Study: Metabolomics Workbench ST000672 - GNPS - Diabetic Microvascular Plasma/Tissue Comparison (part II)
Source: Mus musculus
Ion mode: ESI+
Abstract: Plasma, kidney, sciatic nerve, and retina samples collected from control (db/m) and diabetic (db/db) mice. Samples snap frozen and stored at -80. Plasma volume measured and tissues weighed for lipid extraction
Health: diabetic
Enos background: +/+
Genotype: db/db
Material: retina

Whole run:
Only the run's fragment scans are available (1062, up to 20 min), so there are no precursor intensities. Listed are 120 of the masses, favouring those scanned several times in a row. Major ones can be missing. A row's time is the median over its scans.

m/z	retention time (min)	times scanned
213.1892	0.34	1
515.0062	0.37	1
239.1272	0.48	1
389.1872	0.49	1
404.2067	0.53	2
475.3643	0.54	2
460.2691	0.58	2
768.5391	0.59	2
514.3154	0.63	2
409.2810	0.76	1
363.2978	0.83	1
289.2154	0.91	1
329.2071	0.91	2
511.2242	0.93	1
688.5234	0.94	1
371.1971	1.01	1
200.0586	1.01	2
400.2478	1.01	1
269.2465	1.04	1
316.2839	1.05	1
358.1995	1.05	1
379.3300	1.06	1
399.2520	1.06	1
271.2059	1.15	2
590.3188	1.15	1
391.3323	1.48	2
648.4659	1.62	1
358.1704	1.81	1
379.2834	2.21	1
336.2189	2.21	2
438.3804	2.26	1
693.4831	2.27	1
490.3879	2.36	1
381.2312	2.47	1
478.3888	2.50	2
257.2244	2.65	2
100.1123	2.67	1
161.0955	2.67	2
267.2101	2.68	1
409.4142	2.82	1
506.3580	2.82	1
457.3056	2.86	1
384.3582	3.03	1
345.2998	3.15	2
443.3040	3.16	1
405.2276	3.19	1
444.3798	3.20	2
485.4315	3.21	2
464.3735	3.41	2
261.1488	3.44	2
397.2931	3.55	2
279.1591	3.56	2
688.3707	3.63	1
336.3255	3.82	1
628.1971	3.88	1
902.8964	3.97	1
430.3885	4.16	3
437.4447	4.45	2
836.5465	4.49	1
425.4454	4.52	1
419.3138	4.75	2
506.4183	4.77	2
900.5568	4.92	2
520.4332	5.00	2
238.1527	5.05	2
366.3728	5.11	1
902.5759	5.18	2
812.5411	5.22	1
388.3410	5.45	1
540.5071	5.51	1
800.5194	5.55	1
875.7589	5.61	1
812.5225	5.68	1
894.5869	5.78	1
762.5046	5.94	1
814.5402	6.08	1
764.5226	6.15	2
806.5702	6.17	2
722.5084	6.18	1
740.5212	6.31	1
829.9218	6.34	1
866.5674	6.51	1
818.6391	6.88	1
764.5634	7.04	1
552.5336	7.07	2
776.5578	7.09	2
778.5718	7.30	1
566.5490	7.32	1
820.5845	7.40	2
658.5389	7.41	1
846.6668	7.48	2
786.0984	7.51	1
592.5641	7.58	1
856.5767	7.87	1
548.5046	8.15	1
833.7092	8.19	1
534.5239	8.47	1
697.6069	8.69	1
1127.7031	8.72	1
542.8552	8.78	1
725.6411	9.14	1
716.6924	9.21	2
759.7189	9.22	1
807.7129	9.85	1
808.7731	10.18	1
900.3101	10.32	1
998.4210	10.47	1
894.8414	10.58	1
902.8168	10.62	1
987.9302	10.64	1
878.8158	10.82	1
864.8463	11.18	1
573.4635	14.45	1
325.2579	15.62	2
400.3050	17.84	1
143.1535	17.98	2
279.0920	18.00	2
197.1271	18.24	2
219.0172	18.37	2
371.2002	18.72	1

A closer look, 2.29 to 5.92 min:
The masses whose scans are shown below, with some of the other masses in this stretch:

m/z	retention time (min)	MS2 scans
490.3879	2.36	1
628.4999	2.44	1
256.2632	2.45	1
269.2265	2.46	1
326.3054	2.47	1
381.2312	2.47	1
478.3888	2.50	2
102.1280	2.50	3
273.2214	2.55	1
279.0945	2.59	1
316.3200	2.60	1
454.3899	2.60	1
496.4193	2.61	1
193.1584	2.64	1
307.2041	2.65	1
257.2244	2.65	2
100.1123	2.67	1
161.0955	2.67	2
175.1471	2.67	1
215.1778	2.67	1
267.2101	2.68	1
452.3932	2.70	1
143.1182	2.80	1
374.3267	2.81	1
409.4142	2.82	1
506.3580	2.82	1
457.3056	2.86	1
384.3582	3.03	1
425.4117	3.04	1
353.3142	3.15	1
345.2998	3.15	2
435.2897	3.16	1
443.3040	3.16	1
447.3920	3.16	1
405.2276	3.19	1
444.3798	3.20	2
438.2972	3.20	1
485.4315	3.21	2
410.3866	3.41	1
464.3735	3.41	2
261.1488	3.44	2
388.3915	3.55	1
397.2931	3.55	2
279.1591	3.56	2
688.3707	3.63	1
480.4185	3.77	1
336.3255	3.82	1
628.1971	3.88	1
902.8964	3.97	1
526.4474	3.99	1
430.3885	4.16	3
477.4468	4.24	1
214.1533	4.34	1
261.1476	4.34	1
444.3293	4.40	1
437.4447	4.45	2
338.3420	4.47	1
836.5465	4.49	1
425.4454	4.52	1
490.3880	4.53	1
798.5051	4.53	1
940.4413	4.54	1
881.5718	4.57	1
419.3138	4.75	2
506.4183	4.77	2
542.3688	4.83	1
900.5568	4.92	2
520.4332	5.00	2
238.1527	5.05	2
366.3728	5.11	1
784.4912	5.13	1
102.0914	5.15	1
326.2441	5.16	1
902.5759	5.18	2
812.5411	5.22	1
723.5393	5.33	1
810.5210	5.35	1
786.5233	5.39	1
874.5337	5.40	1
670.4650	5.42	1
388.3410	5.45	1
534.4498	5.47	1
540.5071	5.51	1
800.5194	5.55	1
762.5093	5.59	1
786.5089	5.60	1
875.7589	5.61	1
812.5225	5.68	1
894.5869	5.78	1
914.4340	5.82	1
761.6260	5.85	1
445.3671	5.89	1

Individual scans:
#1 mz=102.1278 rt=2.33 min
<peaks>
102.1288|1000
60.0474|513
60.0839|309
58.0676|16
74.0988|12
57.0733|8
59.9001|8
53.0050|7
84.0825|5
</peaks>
Tentative composition C6H16N+.

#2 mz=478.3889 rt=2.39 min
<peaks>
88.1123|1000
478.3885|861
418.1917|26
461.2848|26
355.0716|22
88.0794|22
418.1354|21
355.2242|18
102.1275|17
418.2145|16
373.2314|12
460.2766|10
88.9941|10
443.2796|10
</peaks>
Tentative composition C29H52NO4+. A better scan would help confirm this. Confidence 0.86.
Peak formulas, by exact mass:
  88.1123: C5H14N+
  478.3885: C29H52NO4+ precursor

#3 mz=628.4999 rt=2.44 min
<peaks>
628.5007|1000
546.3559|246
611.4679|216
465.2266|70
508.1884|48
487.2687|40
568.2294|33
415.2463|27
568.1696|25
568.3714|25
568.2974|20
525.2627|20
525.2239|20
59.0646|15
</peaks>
The ion is C32H70NO10+. A better scan would help confirm this.

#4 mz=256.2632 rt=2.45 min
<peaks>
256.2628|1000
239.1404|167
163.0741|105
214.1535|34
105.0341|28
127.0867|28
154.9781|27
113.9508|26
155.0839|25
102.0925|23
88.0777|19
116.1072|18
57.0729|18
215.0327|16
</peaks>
Tentative composition C16H34NO+.

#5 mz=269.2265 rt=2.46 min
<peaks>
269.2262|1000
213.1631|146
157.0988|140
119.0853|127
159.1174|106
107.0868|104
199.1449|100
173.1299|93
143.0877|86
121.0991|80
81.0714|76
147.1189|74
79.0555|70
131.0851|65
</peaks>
The ion is C20H29+.

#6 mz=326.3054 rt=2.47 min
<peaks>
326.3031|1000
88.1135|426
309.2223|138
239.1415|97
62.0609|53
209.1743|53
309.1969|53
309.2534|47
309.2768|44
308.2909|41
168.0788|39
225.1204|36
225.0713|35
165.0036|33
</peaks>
The ion is C20H40NO2+.

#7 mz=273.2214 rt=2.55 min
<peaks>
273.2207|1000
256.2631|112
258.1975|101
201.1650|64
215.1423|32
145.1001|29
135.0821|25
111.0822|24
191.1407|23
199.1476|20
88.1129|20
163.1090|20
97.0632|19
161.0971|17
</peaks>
Tentative composition C19H29O+. Confidence 0.77.
Peak formulas, by exact mass:
  145.1001: C11H13+
  161.0971: C11H13O+
  199.1476: C15H19+
  201.1650: C15H21+
  215.1423: C15H19O+
  258.1975: C18H26O+•
  273.2207: C19H29O+ precursor
Ranked candidates for C19H28O [M+H]+:
  CC12CCCC1C1CC=C3C(=O)CCCC3(C)C1CC2 (0.15)
  CC1CCC2C1CCC1C2CC=C2CC(=O)CCC21C (0.05)
  other (0.80)

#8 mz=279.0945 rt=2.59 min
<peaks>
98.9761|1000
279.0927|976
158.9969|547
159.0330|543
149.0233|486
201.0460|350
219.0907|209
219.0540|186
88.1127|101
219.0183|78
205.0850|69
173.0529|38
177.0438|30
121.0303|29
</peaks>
The ion is C18H16OP+. Much of the strong signal is not assigned to this ion.

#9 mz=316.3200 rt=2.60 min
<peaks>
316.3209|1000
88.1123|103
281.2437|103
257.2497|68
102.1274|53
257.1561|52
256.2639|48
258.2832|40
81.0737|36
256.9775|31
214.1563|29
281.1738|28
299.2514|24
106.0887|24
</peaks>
Tentative composition C19H42NO2+.

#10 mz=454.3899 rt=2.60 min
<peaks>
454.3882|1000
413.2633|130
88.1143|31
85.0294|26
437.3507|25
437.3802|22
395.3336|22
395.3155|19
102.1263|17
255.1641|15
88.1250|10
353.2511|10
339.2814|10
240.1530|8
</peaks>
Mass differences fit C3H9N to 395.3155. Low-mass fragments fit 85.0294 C4H5O2+.

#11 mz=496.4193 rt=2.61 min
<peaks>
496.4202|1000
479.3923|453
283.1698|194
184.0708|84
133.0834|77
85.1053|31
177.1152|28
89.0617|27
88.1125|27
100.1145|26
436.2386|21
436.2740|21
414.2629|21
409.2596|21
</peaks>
Likely formula C26H54O7 ([M+NH4]+, ion C26H58NO7+). A better scan would help confirm this. Confidence 0.88.
Peak formulas, by exact mass:
  479.3923: C26H55O7+
  496.4202: C26H58NO7+ precursor
Ranked candidates for C26H54O7 [M+NH4]+:
  3,6,9,12,15,18-Hexaoxadotriacontan-1-ol, CCCCCCCCCCCCCCOCCOCCOCCOCCOCCOCCO (0.39)
  CCCCCCCCCCCCC(C)OCCOCCOCCOCCOCCOCCO (in silico) (0.04)
  other (0.57)

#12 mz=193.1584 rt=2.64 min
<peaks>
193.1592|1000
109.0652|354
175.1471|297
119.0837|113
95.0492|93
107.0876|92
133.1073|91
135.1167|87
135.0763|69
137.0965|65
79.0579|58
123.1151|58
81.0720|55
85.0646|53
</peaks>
The ion is C13H21O+. A better scan would help confirm this. Confidence 0.98.
Peak formulas, by exact mass:
  85.0646: C5H9O+
  95.0492: C6H7O+
  109.0652: C7H9O+
  135.1167: C10H15+
  137.0965: C9H13O+
  175.1471: C13H19+
  193.1592: C13H21O+ precursor
Ranked candidates for C13H20O [M+H]+:
  Ionone, CC(=O)C=CC1C(C)=CCCC1(C)C (0.35)
  pseudoionone, CC(=O)C=CC=C(C)CCC=C(C)C (0.09)
  7-methyl-4-propan-2-yl-1,3,3a,4,5,7a-hexahydroinden-2-one, CC1=CCC(C(C)C)C2CC(=O)CC12 (0.03)
  other (0.53)

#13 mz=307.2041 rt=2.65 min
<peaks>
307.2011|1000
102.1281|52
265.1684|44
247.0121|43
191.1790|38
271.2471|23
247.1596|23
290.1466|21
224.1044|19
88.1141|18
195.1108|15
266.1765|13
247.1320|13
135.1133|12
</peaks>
Tentative composition C20H28NaO+. This ion alone may not settle the call.

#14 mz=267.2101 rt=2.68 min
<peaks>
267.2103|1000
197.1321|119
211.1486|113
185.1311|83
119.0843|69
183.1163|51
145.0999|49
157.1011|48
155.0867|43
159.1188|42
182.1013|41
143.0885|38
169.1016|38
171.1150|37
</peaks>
The ion is C20H27+. Confidence 1.00.
Peak formulas, by exact mass:
  119.0843: C9H11+
  155.0867: C12H11+
  157.1011: C12H13+
  169.1016: C13H13+
  183.1163: C14H15+
  185.1311: C14H17+
  197.1321: C15H17+
  211.1486: C16H19+
  267.2103: C20H27+ precursor

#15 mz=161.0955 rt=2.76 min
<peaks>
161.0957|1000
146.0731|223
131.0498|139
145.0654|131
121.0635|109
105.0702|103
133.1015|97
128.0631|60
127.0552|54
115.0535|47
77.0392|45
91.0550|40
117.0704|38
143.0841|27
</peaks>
The ion is C11H13O+. Confidence 1.00.
Peak formulas, by exact mass:
  77.0392: C6H5+
  91.0550: C7H7+
  105.0702: C8H9+
  115.0535: C9H7+
  117.0704: C9H9+
  127.0552: C10H7+
  128.0631: C10H8+•
  131.0498: C9H7O+
  133.1015: C10H13+
  145.0654: C10H9O+
  146.0731: C10H10O+•
  161.0957: C11H13O+ precursor

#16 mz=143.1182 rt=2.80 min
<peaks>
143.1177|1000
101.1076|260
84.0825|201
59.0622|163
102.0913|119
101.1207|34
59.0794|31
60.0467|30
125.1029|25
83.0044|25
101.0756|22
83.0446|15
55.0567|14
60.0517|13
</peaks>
The ion is C7H15N2O+.

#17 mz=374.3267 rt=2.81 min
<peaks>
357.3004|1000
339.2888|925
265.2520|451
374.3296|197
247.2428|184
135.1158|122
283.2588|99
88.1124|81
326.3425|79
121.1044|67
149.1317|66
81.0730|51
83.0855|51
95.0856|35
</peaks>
The ion is C21H44NO4+. Confidence 1.00. Likely class: Glycerolipids.
Peak formulas, by exact mass:
  83.0855: C6H11+
  135.1158: C10H15+
  149.1317: C11H17+
  247.2428: C18H31+
  265.2520: C18H33O+
  339.2888: C21H39O3+
  357.3004: C21H41O4+
  374.3296: C21H44NO4+ precursor

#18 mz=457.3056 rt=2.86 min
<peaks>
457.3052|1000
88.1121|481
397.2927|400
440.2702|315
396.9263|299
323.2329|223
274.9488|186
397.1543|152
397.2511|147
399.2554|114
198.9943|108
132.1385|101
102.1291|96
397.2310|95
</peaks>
Low-mass fragments fit 132.1385 C7H18NO+, 88.1121 C5H14N+.

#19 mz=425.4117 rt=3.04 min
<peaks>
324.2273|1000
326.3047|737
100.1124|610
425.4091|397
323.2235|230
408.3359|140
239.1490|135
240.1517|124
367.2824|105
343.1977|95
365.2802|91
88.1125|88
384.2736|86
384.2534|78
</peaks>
Low-mass fragments fit 100.1124 C6H14N+, 88.1125 C5H14N+.

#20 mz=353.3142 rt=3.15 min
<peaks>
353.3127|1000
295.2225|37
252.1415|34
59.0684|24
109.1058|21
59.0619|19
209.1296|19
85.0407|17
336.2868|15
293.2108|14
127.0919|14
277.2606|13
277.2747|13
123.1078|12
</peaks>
Mass differences fit NH3 to 336.2868. Low-mass fragments fit 85.0407 C3H5N2O+.

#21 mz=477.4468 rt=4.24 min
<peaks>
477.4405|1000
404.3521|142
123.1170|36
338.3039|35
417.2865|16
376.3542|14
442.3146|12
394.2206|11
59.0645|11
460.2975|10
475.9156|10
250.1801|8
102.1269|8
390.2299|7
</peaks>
Low-mass fragments fit 123.1170 C9H15+, 102.1269 C6H16N+.

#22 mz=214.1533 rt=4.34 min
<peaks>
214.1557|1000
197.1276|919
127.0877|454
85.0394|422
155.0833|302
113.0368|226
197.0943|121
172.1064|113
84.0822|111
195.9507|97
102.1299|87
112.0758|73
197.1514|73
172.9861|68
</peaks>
Mass differences fit NH3 to 197.1276, C3H6 to 172.1064. Candidate ion formulas, none certain: C10H20N3O2+, score 0.73; C8H21N3NaO2+, score 0.11. Top candidate: [M+H]+ of C10H19N3O2. If C10H20N3O2+: fragment formulas: 197.1276 C10H17N2O2+, 127.0877 C6H11N2O+, 112.0758 C6H10NO+, 85.0394 C3H5N2O+.

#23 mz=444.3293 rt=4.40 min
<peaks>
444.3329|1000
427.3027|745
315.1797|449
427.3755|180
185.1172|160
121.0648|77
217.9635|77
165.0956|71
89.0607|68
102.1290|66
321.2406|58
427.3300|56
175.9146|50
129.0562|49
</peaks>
Mass differences fit NH3 to 427.3027. Candidate ion formulas, none certain: C24H46NO6+, score 0.59. If C24H46NO6+: fragment formulas: 427.3027 C24H43O6+, 315.1797 C16H27O6+, 185.1172 C10H17O3+, 121.0648 C8H9O+.

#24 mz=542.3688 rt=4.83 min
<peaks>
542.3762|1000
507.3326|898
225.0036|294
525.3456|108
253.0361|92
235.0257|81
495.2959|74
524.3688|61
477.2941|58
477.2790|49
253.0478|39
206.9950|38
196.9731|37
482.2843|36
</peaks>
Mass differences fit NH3 to 525.3456, H2O + NH3 to 507.3326.

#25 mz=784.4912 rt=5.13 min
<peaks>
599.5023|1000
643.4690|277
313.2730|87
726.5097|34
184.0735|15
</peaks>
Tentative composition C45H71NO8P+. Confidence 0.88. Likely class: Glycerophospholipids. A better scan would help confirm this.
Peak formulas, by exact mass:
  313.2730: C19H37O3+
  599.5023: C39H67O4+

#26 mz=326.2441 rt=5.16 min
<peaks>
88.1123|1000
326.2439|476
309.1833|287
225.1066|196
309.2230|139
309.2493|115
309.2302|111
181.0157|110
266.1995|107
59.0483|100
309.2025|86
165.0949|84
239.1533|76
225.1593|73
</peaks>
Low-mass fragments fit 88.1123 C5H14N+, 59.0483 C3H7O+.

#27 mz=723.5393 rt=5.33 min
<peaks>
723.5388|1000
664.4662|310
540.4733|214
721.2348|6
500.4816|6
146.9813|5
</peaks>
Likely formula C39H77N2O6P ([M+Na]+, ion C39H77N2NaO6P+). Confidence 0.97. Likely class: Sphingolipids.
Peak formulas, by exact mass:
  664.4662: C36H68NNaO6P+
  723.5388: C39H77N2NaO6P+ precursor

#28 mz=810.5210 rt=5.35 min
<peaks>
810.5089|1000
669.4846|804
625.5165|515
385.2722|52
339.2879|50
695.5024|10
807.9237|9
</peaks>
The ion is C44H77NO10P+. Confidence 0.91. Likely class: Glycerophospholipids.
Peak formulas, by exact mass:
  339.2879: C21H39O3+
  669.4846: C38H70O7P+

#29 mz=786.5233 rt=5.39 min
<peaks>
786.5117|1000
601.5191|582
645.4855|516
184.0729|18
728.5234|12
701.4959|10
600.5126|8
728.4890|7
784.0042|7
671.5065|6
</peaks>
[M+H]+ of PS 36:3, C42H76NO10P (rule-based lipid annotation). Sum composition; the individual chains are not resolved.
Peak formulas, by exact mass:
  601.5191: C39H69O4+
  645.4855: C36H70O7P+

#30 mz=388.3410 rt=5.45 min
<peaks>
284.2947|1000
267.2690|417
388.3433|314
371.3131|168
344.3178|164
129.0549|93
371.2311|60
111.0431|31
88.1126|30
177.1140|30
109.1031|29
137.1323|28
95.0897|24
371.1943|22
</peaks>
The ion is C22H46NO4+. Confidence 0.97. Likely class: Fatty Acyls.
Peak formulas, by exact mass:
  129.0549: C6H9O3+
  267.2690: C18H35O+
  284.2947: C18H38NO+
  344.3178: C20H42NO3+
  371.3131: C22H43O4+
  388.3433: C22H46NO4+ precursor

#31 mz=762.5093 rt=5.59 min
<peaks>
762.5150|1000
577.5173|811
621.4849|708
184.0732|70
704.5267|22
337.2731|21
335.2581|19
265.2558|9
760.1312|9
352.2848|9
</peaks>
Level 4: C43H73NO8P+.
Peak formulas, by exact mass:
  184.0732: C5H15NO4P+
  577.5173: C37H69O4+
  762.5150: C43H73NO8P+ precursor

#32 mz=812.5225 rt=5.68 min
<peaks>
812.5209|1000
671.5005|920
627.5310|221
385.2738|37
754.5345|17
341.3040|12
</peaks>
Fragments are those of a phosphatidylethanolamine. Mass fits PE 42:10, C47H74NO8P, as [M+H]+. Sum composition; the individual chains are not resolved.

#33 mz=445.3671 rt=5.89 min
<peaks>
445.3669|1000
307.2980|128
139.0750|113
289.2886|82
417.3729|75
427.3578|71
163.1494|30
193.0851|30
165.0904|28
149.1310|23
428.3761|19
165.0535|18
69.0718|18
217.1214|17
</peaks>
The ion is C29H49O3+. Confidence 0.98.
Peak formulas, by exact mass:
  139.0750: C8H11O2+
  163.1494: C12H19+
  165.0535: C9H9O3+
  165.0904: C10H13O2+
  193.0851: C11H13O3+
  217.1214: C14H17O2+
  289.2886: C21H37+
  307.2980: C21H39O+
  417.3729: C28H49O2+
  427.3578: C29H47O2+
  445.3669: C29H49O3+ precursor

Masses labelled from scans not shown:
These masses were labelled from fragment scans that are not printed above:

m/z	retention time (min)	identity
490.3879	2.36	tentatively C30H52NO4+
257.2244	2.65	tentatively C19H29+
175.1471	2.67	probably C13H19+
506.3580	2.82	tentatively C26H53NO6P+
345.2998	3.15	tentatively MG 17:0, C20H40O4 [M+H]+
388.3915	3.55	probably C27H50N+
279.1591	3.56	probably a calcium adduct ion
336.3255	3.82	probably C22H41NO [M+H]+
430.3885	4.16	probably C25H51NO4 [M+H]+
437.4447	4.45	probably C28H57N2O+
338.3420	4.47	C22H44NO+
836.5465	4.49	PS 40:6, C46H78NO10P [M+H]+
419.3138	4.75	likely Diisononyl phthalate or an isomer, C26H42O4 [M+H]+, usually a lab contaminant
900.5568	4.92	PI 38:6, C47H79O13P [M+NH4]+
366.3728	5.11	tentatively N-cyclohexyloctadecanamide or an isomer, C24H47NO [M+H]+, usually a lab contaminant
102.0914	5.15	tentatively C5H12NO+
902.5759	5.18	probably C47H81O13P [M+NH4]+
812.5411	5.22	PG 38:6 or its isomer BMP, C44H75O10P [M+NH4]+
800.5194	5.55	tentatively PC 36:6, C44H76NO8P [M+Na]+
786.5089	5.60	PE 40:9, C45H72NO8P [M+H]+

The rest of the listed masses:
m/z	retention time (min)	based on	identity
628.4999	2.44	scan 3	probably C32H70NO10+
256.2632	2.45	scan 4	tentatively C16H34NO+
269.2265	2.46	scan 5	probably C20H29+
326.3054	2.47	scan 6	probably C20H40NO2+
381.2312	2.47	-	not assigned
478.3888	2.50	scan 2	tentatively C29H52NO4+
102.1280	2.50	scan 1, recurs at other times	tentatively C6H16N+ (perhaps background, or a peak's tail)
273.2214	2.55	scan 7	tentatively C19H29O+
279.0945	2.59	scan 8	probably C18H16OP+ (the spectrum may be mixed)
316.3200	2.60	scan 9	tentatively C19H42NO2+
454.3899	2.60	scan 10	not assigned
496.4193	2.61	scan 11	probably C26H54O7 [M+NH4]+
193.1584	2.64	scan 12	probably C13H21O+
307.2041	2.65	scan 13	tentatively C20H28NaO+
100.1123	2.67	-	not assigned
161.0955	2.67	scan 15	C11H13O+
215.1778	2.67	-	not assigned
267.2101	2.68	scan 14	C20H27+
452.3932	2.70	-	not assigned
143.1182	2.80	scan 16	probably C7H15N2O+
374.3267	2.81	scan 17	C21H44NO4+
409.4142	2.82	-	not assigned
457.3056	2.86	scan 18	not assigned
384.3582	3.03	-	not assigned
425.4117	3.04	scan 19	not assigned
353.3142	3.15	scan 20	not assigned
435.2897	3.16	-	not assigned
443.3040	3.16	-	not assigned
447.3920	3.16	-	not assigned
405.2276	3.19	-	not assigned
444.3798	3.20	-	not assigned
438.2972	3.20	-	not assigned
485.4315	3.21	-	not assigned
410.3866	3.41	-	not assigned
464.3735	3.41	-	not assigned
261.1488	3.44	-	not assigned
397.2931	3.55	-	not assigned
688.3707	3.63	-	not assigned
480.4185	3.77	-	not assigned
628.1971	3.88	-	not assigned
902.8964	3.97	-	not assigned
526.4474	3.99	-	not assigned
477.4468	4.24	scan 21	not assigned
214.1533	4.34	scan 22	not assigned
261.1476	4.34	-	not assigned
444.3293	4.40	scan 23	not assigned
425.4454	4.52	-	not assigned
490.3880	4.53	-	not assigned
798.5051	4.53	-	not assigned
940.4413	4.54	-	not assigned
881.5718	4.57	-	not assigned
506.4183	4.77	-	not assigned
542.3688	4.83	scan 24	not assigned
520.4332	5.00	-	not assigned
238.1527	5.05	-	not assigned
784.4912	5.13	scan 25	tentatively C45H71NO8P+
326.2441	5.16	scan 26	not assigned
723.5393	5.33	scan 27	probably C39H77N2O6P [M+Na]+
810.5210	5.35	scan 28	C44H77NO10P+
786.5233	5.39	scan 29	PS 36:3, C42H76NO10P [M+H]+
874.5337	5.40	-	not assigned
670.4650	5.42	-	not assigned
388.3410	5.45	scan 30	C22H46NO4+
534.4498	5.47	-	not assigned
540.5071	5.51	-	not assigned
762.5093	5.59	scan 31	C43H73NO8P+
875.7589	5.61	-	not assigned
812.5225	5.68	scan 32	PE 42:10, C47H74NO8P [M+H]+
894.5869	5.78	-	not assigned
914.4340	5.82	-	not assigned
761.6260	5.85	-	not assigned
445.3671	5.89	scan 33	C29H49O3+